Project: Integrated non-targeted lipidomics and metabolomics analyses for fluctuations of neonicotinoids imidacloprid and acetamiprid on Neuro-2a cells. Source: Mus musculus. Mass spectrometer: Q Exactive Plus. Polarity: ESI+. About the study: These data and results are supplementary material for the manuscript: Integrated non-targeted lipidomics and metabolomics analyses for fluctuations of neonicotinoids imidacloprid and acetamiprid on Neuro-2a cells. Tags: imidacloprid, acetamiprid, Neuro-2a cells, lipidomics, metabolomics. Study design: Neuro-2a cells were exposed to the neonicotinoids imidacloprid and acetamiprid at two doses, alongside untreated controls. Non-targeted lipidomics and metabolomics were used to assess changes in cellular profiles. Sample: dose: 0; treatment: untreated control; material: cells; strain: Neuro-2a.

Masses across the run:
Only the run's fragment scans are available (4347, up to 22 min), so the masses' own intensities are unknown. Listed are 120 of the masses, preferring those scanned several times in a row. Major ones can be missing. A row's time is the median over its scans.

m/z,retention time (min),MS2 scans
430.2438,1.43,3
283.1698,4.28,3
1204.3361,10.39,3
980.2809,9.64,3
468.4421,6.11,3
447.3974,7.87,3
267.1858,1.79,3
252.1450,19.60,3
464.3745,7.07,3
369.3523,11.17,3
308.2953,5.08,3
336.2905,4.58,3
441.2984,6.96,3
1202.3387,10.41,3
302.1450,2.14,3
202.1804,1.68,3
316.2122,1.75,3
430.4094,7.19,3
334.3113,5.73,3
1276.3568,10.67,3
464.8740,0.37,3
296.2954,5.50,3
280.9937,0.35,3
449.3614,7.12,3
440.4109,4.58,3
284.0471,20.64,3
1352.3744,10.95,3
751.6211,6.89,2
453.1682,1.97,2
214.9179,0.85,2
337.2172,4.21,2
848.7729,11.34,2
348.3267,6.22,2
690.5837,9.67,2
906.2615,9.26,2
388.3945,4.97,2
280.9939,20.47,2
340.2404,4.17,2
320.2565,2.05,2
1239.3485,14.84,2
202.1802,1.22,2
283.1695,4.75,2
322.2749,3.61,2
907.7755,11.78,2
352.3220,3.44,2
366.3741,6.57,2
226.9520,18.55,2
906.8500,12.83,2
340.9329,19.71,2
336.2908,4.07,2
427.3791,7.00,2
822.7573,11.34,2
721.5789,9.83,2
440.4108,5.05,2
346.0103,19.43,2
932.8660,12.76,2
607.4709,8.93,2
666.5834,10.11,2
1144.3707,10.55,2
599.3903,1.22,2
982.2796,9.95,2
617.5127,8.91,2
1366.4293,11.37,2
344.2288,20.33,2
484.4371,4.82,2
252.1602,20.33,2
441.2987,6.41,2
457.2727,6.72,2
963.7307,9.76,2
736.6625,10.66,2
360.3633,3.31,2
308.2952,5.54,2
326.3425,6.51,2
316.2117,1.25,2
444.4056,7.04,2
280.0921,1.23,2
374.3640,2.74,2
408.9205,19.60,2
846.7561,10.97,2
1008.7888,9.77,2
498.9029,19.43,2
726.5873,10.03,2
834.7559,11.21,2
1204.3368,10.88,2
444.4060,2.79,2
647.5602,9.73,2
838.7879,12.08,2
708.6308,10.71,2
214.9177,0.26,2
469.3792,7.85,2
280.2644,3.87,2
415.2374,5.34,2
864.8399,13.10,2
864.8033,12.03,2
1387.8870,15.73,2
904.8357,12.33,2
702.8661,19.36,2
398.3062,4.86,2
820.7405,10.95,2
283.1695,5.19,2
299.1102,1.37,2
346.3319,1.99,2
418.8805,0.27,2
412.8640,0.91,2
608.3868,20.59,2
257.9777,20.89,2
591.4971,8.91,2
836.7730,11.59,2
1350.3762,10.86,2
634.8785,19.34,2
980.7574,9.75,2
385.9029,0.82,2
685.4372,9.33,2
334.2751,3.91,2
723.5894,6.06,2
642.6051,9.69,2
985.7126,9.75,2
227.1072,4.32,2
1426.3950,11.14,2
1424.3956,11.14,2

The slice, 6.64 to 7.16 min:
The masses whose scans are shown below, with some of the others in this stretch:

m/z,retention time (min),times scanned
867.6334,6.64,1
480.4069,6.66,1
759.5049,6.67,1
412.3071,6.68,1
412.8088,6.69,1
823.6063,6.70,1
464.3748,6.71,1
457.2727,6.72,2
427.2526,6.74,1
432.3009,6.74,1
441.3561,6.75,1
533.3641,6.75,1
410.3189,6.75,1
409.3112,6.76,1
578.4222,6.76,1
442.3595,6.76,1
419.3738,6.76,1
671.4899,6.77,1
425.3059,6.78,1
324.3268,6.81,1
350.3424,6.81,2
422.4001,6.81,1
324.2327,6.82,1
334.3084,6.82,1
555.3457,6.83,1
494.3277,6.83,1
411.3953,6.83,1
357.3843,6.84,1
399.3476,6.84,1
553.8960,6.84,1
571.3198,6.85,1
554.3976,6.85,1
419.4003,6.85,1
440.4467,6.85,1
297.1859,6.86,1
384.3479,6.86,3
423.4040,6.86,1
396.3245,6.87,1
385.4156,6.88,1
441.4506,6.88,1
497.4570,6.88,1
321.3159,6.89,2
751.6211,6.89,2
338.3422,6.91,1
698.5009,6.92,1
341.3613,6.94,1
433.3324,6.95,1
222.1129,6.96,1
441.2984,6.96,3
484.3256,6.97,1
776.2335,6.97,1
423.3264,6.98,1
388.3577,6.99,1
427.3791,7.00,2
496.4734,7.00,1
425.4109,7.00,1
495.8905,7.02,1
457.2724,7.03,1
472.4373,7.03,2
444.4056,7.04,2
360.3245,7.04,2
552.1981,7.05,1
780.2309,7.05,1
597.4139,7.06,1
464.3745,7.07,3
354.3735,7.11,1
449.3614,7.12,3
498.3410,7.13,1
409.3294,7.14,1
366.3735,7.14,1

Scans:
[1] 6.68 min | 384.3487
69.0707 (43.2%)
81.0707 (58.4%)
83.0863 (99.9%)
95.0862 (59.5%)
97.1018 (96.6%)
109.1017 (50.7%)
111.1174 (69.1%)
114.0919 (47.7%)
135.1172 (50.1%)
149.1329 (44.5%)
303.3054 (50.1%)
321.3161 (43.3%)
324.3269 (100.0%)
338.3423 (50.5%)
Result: The ion is C23H46NO3+. Confidence 0.99.
Assigned peaks: 69.0707: C5H9+; 81.0707: C6H9+; 83.0863: C6H11+; 95.0862: C7H11+; 97.1018: C7H13+; 109.1017: C8H13+; 111.1174: C8H15+; 114.0919: C6H12NO+; 135.1172: C10H15+; 149.1329: C11H17+; 303.3054: C22H39+; 321.3161: C22H41O+; 324.3269: C21H42NO+; 338.3423: C22H44NO+

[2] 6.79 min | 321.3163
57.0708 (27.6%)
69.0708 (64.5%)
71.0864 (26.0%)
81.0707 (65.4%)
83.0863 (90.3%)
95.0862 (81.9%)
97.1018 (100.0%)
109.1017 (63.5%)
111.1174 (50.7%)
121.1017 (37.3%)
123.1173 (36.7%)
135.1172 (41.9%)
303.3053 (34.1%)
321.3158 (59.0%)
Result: The ion is C22H41O+. Confidence 1.00.
Assigned peaks: 57.0708: C4H9+; 69.0708: C5H9+; 71.0864: C5H11+; 81.0707: C6H9+; 83.0863: C6H11+; 95.0862: C7H11+; 97.1018: C7H13+; 109.1017: C8H13+; 111.1174: C8H15+; 121.1017: C9H13+; 135.1172: C10H15+; 303.3053: C22H39+; 321.3158: precursor

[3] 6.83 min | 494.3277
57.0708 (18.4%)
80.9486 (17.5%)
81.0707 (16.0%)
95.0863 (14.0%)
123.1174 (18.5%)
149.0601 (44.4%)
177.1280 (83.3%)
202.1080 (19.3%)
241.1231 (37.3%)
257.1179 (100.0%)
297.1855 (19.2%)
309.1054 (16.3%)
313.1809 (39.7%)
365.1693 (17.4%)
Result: Ranked ion formulas (unconfirmed): C31H44NO4+ 0.72. Under C31H44NO4+: assigned product ions: 313.1809 C20H25O3+, 297.1855 C20H25O2+, 257.1179 C16H17O3+, 241.1231 C16H17O2+, 202.1080 C9H16NO4+, 177.1280 C12H17O+, 149.0601 C9H9O2+, 95.0863 C7H11+, 81.0707 C6H9+, 57.0708 C4H9+. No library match.

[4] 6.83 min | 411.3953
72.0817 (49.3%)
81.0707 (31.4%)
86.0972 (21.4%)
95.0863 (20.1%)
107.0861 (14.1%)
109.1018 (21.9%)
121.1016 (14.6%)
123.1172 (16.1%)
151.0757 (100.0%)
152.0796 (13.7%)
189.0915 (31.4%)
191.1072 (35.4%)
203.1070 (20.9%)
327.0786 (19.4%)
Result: Tentative composition C25H51N2O2+. This ion alone may not settle the call. Confidence 0.75.
Assigned peaks: 72.0817: C4H10N+; 81.0707: C6H9+; 86.0972: C5H12N+; 95.0863: C7H11+; 107.0861: C8H11+; 109.1018: C8H13+; 121.1016: C9H13+; 151.0757: C9H11O2+

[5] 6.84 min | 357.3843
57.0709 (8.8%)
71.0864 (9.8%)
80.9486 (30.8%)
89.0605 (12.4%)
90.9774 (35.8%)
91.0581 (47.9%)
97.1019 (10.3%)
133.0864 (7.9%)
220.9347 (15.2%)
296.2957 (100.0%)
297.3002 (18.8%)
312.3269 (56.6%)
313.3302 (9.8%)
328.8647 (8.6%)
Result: Mass differences fit C2H7N to 312.3269. Small ions: 133.0864 C6H13O3+, 97.1019 C7H13+, 89.0605 C4H9O2+, 71.0864 C5H11+, 57.0709 C4H9+. No formula scored well. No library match.

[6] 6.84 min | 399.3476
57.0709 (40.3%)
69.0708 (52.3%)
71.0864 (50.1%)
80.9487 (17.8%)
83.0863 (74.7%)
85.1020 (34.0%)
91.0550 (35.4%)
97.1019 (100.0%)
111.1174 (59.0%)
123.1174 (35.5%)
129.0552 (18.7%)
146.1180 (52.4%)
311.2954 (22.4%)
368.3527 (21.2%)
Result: Likely formula C24H46O4 ([M+H]+, ion C24H47O4+). Confidence 0.86.
Assigned peaks: 57.0709: C4H9+; 69.0708: C5H9+; 71.0864: C5H11+; 83.0863: C6H11+; 85.1020: C6H13+; 91.0550: C7H7+; 97.1019: C7H13+; 111.1174: C8H15+; 129.0552: C6H9O3+; 311.2954: C20H39O2+

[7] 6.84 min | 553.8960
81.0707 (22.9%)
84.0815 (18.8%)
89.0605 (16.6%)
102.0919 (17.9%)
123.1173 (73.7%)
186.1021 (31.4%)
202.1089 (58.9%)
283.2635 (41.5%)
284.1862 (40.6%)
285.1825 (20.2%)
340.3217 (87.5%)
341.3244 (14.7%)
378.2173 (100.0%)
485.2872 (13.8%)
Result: Small ions: 102.0919 C5H12NO+, 89.0605 C4H9O2+, 84.0815 C5H10N+, 81.0707 C6H9+. Commonly read as 89.0605 (polyethylene glycol unit), 84.0815 (lysine or pipecolate immonium), though other structures fit. No formula scored well. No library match.

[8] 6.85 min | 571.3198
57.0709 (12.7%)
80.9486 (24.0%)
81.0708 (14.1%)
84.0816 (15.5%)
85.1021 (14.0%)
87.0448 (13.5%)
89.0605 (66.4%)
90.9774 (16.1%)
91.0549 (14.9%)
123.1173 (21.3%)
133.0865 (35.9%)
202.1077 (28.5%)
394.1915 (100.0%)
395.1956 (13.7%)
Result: Small ions: 133.0865 C6H13O3+, 91.0549 C7H7+, 89.0605 C4H9O2+, 87.0448 C4H7O2+, 85.1021 C6H13+, 84.0816 C5H10N+, 81.0708 C6H9+, 57.0709 C4H9+. Commonly read as 133.0865 (polyethylene glycol unit), 89.0605 (polyethylene glycol unit), 84.0816 (lysine or pipecolate immonium), though other structures fit. No formula scored well. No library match.

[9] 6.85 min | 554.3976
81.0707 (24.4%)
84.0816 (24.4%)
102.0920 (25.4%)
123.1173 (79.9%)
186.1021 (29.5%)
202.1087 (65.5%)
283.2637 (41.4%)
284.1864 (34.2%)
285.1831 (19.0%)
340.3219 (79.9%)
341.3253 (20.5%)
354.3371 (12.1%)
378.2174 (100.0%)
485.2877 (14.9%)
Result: Small ions: 102.0920 C5H12NO+, 84.0816 C5H10N+, 81.0707 C6H9+. Commonly read as 84.0816 (lysine or pipecolate immonium), though other structures fit. No formula scored well. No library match.

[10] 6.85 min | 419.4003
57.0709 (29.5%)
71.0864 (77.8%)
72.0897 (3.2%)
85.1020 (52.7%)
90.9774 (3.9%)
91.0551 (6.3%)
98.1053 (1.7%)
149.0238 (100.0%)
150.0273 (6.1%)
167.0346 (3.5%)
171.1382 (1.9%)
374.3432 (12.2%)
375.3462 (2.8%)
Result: Mass differences fit C2H7N to 374.3432. Small ions: 91.0551 C7H7+, 85.1020 C6H13+, 71.0864 C5H11+, 57.0709 C4H9+. No formula scored well. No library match.

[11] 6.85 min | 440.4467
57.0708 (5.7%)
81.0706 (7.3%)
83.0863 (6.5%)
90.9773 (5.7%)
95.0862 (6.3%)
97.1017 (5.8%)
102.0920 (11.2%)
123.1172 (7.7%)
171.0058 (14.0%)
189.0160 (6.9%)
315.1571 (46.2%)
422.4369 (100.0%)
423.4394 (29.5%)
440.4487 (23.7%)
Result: Tentative composition C28H58NO2+. Confidence 0.76.
Assigned peaks: 57.0708: C4H9+; 81.0706: C6H9+; 83.0863: C6H11+; 95.0862: C7H11+; 97.1017: C7H13+; 102.0920: C5H12NO+; 422.4369: C28H56NO+; 440.4487: precursor

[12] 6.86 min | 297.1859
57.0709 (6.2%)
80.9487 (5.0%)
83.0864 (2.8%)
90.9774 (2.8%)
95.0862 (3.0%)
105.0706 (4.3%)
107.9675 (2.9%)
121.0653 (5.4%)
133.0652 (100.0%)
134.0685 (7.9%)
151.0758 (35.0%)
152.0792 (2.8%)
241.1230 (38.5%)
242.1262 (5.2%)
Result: The ion is C20H25O2+. Confidence 0.98.
Assigned peaks: 57.0709: C4H9+; 105.0706: C8H9+; 121.0653: C8H9O+; 133.0652: C9H9O+; 151.0758: C9H11O2+; 241.1230: C16H17O2+

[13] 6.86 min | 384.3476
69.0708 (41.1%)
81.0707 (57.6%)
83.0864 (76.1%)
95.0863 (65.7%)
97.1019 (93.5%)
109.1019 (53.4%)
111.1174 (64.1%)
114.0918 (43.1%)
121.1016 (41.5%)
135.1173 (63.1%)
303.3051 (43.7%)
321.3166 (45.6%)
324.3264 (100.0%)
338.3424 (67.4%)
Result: Likely formula C23H45NO3 ([M+H]+, ion C23H46NO3+). Confidence 0.94.
Assigned peaks: 69.0708: C5H9+; 81.0707: C6H9+; 83.0864: C6H11+; 95.0863: C7H11+; 97.1019: C7H13+; 109.1019: C8H13+; 111.1174: C8H15+; 114.0918: C6H12NO+; 121.1016: C9H13+; 135.1173: C10H15+; 303.3051: C22H39+; 321.3166: C22H41O+; 324.3264: C21H42NO+; 338.3424: C22H44NO+
Structure candidates for C23H45NO3 [M+H]+, most likely first: 23-amino-23-oxotricosanoic acid, NC(=O)CCCCCCCCCCCCCCCCCCCCCC(=O)O (0.14); none of these (0.86)

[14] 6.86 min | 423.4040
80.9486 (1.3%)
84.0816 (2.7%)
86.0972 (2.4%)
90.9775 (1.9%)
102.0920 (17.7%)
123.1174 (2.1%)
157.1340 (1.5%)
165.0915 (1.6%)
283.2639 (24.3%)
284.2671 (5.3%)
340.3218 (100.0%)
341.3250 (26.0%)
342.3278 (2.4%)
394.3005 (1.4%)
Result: Tentative composition C27H52NO2+. The selected precursor is its M+1 isotope peak. Confidence 0.88.

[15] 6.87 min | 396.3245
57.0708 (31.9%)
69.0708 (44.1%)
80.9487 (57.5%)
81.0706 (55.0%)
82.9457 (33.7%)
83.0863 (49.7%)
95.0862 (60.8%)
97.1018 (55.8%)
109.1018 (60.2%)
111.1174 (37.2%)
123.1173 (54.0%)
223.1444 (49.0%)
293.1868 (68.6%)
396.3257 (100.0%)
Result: Tentative composition C25H43NNaO+. This ion alone may not settle the call. Confidence 0.78.
Assigned peaks: 57.0708: C4H9+; 69.0708: C5H9+; 81.0706: C6H9+; 83.0863: C6H11+; 95.0862: C7H11+; 97.1018: C7H13+; 109.1018: C8H13+; 111.1174: C8H15+; 396.3257: precursor

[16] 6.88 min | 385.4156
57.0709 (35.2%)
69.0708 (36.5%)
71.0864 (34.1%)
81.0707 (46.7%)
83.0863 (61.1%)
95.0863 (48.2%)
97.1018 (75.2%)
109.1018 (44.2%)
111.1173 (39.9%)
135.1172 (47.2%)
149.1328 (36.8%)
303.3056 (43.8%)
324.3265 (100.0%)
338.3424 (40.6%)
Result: Small ions: 149.1328 C11H17+, 135.1172 C10H15+, 111.1173 C8H15+, 109.1018 C8H13+, 97.1018 C7H13+, 95.0863 C7H11+, 83.0863 C6H11+, 81.0707 C6H9+, 71.0864 C5H11+, 69.0708 C5H9+, 57.0709 C4H9+. Ranked ion formulas (unconfirmed): C24H53N2O+ 0.21. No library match.

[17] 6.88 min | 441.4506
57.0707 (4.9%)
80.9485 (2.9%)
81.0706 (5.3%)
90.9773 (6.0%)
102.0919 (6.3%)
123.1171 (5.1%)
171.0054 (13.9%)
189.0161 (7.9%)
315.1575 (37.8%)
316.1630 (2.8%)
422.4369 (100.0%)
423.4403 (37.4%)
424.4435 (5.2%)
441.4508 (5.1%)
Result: Tentative composition C28H58NO2+. The selected precursor is its M+1 isotope peak. Confidence 0.74.

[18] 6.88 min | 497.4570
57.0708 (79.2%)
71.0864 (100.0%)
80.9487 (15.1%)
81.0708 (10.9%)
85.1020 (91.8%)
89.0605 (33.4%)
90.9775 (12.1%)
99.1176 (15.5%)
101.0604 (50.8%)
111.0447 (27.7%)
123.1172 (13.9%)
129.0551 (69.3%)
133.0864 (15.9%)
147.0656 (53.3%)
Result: Small ions: 133.0864 C6H13O3+, 129.0551 C6H9O3+, 111.0447 C6H7O2+, 101.0604 C5H9O2+, 99.1176 C7H15+, 89.0605 C4H9O2+, 85.1020 C6H13+, 81.0708 C6H9+, 71.0864 C5H11+, 57.0708 C4H9+. Commonly read as 133.0864 (polyethylene glycol unit), 89.0605 (polyethylene glycol unit), though other structures fit. No formula scored well. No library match.

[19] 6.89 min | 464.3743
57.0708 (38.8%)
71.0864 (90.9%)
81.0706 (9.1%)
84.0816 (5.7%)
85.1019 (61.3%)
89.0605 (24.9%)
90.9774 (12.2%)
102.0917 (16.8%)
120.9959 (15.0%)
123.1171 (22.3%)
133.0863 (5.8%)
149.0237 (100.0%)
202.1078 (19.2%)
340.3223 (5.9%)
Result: The ion is C28H50NO4+. Confidence 1.00.
Assigned peaks: 57.0708: C4H9+; 71.0864: C5H11+; 81.0706: C6H9+; 85.1019: C6H13+; 149.0237: C8H5O3+; 202.1078: C9H16NO4+; 340.3223: C21H42NO2+

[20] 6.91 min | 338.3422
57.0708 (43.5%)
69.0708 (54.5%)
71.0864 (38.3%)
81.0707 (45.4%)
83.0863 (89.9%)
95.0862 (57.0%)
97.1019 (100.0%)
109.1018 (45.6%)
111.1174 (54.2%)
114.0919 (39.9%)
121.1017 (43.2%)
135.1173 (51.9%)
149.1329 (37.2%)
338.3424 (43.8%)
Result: The ion is C22H44NO+. Confidence 1.00. Likely class: Fatty Acyls.
Assigned peaks: 57.0708: C4H9+; 69.0708: C5H9+; 71.0864: C5H11+; 81.0707: C6H9+; 83.0863: C6H11+; 95.0862: C7H11+; 97.1019: C7H13+; 109.1018: C8H13+; 111.1174: C8H15+; 114.0919: C6H12NO+; 121.1017: C9H13+; 135.1173: C10H15+; 149.1329: C11H17+; 338.3424: precursor

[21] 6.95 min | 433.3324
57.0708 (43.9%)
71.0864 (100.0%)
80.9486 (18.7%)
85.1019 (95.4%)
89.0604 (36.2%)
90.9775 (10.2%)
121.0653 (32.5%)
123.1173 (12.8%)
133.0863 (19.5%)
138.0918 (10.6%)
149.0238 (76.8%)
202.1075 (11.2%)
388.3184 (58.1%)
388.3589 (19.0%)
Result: The ion is C27H45O4+. Confidence 0.94.
Assigned peaks: 57.0708: C4H9+; 71.0864: C5H11+; 85.1019: C6H13+; 121.0653: C8H9O+; 149.0238: C8H5O3+
Structure candidates for C27H44O4 [M+H]+, most likely first: CC(CC(=O)OCC=CCO)C1CCC2C3CCC4CC(O)CCC4(C)C3CCC12C (0.06); Isolithocholic acid, acetate-methyl ester, COC(=O)CCC(C)C1CCC2C3CCC4CC(OC(C)=O)CCC4(C)C3CCC12C (0.05); CCC(C)C1CCC2C3C(OC(C)=O)CC4CC(OC(C)=O)CCC4(C)C3CCC12C (0.04); none of these (0.85)

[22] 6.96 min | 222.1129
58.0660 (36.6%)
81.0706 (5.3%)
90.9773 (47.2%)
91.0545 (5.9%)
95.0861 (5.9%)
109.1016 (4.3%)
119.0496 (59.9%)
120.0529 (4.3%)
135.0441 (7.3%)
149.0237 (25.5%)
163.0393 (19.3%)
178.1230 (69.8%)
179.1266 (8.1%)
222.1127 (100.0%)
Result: The ion is C12H16NO3+. Confidence 1.00.
Assigned peaks: 58.0660: C3H8N+; 81.0706: C6H9+; 91.0545: C7H7+; 95.0861: C7H11+; 109.1016: C8H13+; 119.0496: C8H7O+; 135.0441: C8H7O2+; 149.0237: C8H5O3+; 163.0393: C9H7O3+; 178.1230: C11H16NO+; 222.1127: precursor
Structure candidates for C12H16NO3 [M]+, most likely first: C[N+](C)(C)CC(=O)c1ccc(C(=O)O)cc1 (in silico) (0.09); C[N+](C)(C)C(C(=O)O)C(=O)c1ccccc1 (in silico) (0.07); none of these (0.84)

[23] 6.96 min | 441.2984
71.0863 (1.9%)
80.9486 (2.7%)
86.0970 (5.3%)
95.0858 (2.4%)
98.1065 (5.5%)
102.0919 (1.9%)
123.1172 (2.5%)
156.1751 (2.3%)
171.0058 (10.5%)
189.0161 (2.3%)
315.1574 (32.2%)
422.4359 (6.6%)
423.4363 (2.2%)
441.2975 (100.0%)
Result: Small ions: 156.1751 C10H22N+, 102.0919 C5H12NO+, 95.0858 C7H11+, 86.0970 C5H12N+, 71.0863 C5H11+. Commonly read as 86.0970 (leucine or isoleucine immonium), though other structures fit. No formula scored well. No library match.

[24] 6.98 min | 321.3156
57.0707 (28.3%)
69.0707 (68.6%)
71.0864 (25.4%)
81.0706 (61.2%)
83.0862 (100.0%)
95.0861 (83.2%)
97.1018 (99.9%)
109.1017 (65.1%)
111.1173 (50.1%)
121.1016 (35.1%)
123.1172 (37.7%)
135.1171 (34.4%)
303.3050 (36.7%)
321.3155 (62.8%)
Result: The ion is best explained as C22H41O+.
Assigned peaks: 57.0707: C4H9+; 69.0707: C5H9+; 71.0864: C5H11+; 81.0706: C6H9+; 83.0862: C6H11+; 95.0861: C7H11+; 97.1018: C7H13+; 109.1017: C8H13+; 111.1173: C8H15+; 121.1016: C9H13+; 135.1171: C10H15+; 303.3050: C22H39+; 321.3155: precursor

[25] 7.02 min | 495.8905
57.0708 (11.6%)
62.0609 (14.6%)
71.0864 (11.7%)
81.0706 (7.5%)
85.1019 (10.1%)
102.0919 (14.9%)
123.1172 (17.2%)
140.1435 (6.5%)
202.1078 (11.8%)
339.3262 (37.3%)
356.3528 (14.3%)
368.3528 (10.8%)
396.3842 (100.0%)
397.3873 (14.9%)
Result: Small ions: 140.1435 C9H18N+, 102.0919 C5H12NO+, 85.1019 C6H13+, 81.0706 C6H9+, 71.0864 C5H11+, 62.0609 C2H8NO+, 57.0708 C4H9+. No formula scored well. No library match.

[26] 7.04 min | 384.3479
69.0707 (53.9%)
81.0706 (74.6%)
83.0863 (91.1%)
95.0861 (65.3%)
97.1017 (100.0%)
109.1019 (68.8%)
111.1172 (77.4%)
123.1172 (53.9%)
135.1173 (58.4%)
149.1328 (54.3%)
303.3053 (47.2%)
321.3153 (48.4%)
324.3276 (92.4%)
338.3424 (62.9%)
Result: The ion is C23H46NO3+. Confidence 0.99.
Assigned peaks: 69.0707: C5H9+; 81.0706: C6H9+; 83.0863: C6H11+; 95.0861: C7H11+; 97.1017: C7H13+; 109.1019: C8H13+; 111.1172: C8H15+; 135.1173: C10H15+; 149.1328: C11H17+; 303.3053: C22H39+; 324.3276: C21H42NO+; 338.3424: C22H44NO+

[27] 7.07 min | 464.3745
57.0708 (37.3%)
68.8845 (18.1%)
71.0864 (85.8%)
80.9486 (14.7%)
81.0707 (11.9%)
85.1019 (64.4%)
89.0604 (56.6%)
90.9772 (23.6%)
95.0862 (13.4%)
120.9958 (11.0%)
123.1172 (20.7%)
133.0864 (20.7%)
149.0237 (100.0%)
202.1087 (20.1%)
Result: The ion is C28H50NO4+. Confidence 1.00.
Assigned peaks: 57.0708: C4H9+; 71.0864: C5H11+; 81.0707: C6H9+; 85.1019: C6H13+; 95.0862: C7H11+; 149.0237: C8H5O3+; 202.1087: C9H16NO4+

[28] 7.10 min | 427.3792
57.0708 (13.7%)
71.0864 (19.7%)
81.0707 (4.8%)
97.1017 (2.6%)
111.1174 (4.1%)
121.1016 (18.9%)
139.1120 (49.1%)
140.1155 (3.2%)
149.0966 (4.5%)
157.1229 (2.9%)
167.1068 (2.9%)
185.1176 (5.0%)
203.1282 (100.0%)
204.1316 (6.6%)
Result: Likely formula C26H50O4 ([M+H]+, ion C26H51O4+). Confidence 0.97. Likely class: Fatty Acyls.
Assigned peaks: 57.0708: C4H9+; 71.0864: C5H11+; 81.0707: C6H9+; 111.1174: C8H15+; 121.1016: C9H13+; 139.1120: C9H15O+; 149.0966: C10H13O+; 185.1176: C10H17O3+; 203.1282: C10H19O4+
Structure candidates for C26H50O4 [M+H]+, most likely first: bis (2ethylhexyl) sebacate, CCCCC(CC)COC(=O)CCCCCCCCC(=O)OCC(CC)CCCC (0.11); Dioctyl sebacate, CCCCCCCCOC(=O)CCCCCCCCC(=O)OCCCCCCCC (0.08); none of these (0.81)

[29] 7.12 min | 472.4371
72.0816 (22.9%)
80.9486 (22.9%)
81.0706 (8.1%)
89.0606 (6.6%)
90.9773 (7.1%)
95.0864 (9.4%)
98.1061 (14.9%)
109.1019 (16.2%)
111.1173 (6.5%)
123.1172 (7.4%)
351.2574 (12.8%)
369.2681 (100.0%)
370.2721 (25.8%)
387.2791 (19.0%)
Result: Small ions: 111.1173 C8H15+, 109.1019 C8H13+, 95.0864 C7H11+, 89.0606 C4H9O2+, 81.0706 C6H9+, 72.0816 C4H10N+. No formula scored well. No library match.

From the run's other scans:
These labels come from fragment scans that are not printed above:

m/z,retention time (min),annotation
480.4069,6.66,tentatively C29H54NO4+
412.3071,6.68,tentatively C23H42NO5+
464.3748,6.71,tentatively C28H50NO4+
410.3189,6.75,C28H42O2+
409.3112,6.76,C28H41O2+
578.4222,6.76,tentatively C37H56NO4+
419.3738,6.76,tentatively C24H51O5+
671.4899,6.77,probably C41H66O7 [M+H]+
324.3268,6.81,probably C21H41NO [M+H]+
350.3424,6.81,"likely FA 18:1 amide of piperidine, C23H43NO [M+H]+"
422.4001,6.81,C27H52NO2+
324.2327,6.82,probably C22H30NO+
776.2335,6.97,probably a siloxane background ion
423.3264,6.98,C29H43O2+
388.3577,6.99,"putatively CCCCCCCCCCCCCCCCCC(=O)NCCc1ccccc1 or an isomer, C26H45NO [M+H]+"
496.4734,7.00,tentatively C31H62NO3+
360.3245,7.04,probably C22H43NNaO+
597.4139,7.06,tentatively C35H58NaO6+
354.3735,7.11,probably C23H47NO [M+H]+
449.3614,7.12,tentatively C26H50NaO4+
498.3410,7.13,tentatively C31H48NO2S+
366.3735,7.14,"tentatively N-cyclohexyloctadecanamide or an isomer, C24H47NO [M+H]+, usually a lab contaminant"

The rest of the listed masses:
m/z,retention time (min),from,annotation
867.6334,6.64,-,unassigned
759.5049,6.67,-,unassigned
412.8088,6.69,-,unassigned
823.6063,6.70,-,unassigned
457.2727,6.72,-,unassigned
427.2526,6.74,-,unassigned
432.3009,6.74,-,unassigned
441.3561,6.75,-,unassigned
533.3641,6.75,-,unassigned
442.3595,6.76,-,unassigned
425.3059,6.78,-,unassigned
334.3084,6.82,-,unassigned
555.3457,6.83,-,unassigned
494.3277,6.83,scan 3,unassigned
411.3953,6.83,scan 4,tentatively C25H51N2O2+
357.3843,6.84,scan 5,unassigned
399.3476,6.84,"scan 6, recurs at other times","probably C24H46O4 [M+H]+ (perhaps background, or a peak's tail)"
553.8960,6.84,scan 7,unassigned
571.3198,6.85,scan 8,unassigned
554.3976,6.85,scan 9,unassigned
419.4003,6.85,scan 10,unassigned
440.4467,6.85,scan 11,tentatively C28H58NO2+
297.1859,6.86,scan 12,C20H25O2+
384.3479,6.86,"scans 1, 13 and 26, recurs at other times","probably C23H45NO3 [M+H]+ (perhaps background, or a peak's tail)"
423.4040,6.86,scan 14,perhaps an isotope peak of C27H52NO2+
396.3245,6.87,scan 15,tentatively C25H43NNaO+
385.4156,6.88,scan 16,unassigned
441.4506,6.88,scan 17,perhaps an isotope peak of C28H58NO2+
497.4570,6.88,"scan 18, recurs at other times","unassigned (perhaps background, or a peak's tail)"
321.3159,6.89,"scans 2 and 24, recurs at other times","C22H41O+ (perhaps background, or a peak's tail)"
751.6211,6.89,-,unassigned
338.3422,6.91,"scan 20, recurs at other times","C22H44NO+ (perhaps background, or a peak's tail)"
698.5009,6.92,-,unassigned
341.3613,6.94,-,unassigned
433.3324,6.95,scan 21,C27H45O4+
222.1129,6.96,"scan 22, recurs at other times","C12H16NO3+ (perhaps background, or a peak's tail)"
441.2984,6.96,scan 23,unassigned
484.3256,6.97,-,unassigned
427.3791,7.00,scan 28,probably C26H50O4 [M+H]+
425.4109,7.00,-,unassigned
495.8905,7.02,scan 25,unassigned
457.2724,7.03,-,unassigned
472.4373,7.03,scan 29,unassigned
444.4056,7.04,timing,probably [M+NH4]+ of the molecule that gives 427.3791 (C26H50O4)
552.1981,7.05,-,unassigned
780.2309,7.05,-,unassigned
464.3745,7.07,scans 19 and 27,C28H50NO4+
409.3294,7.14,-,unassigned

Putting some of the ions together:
- At 7.00 min, 2 masses probably come from one molecule, C26H50O4: 427.3791 [M+H]+ and 444.4056 [M+NH4]+.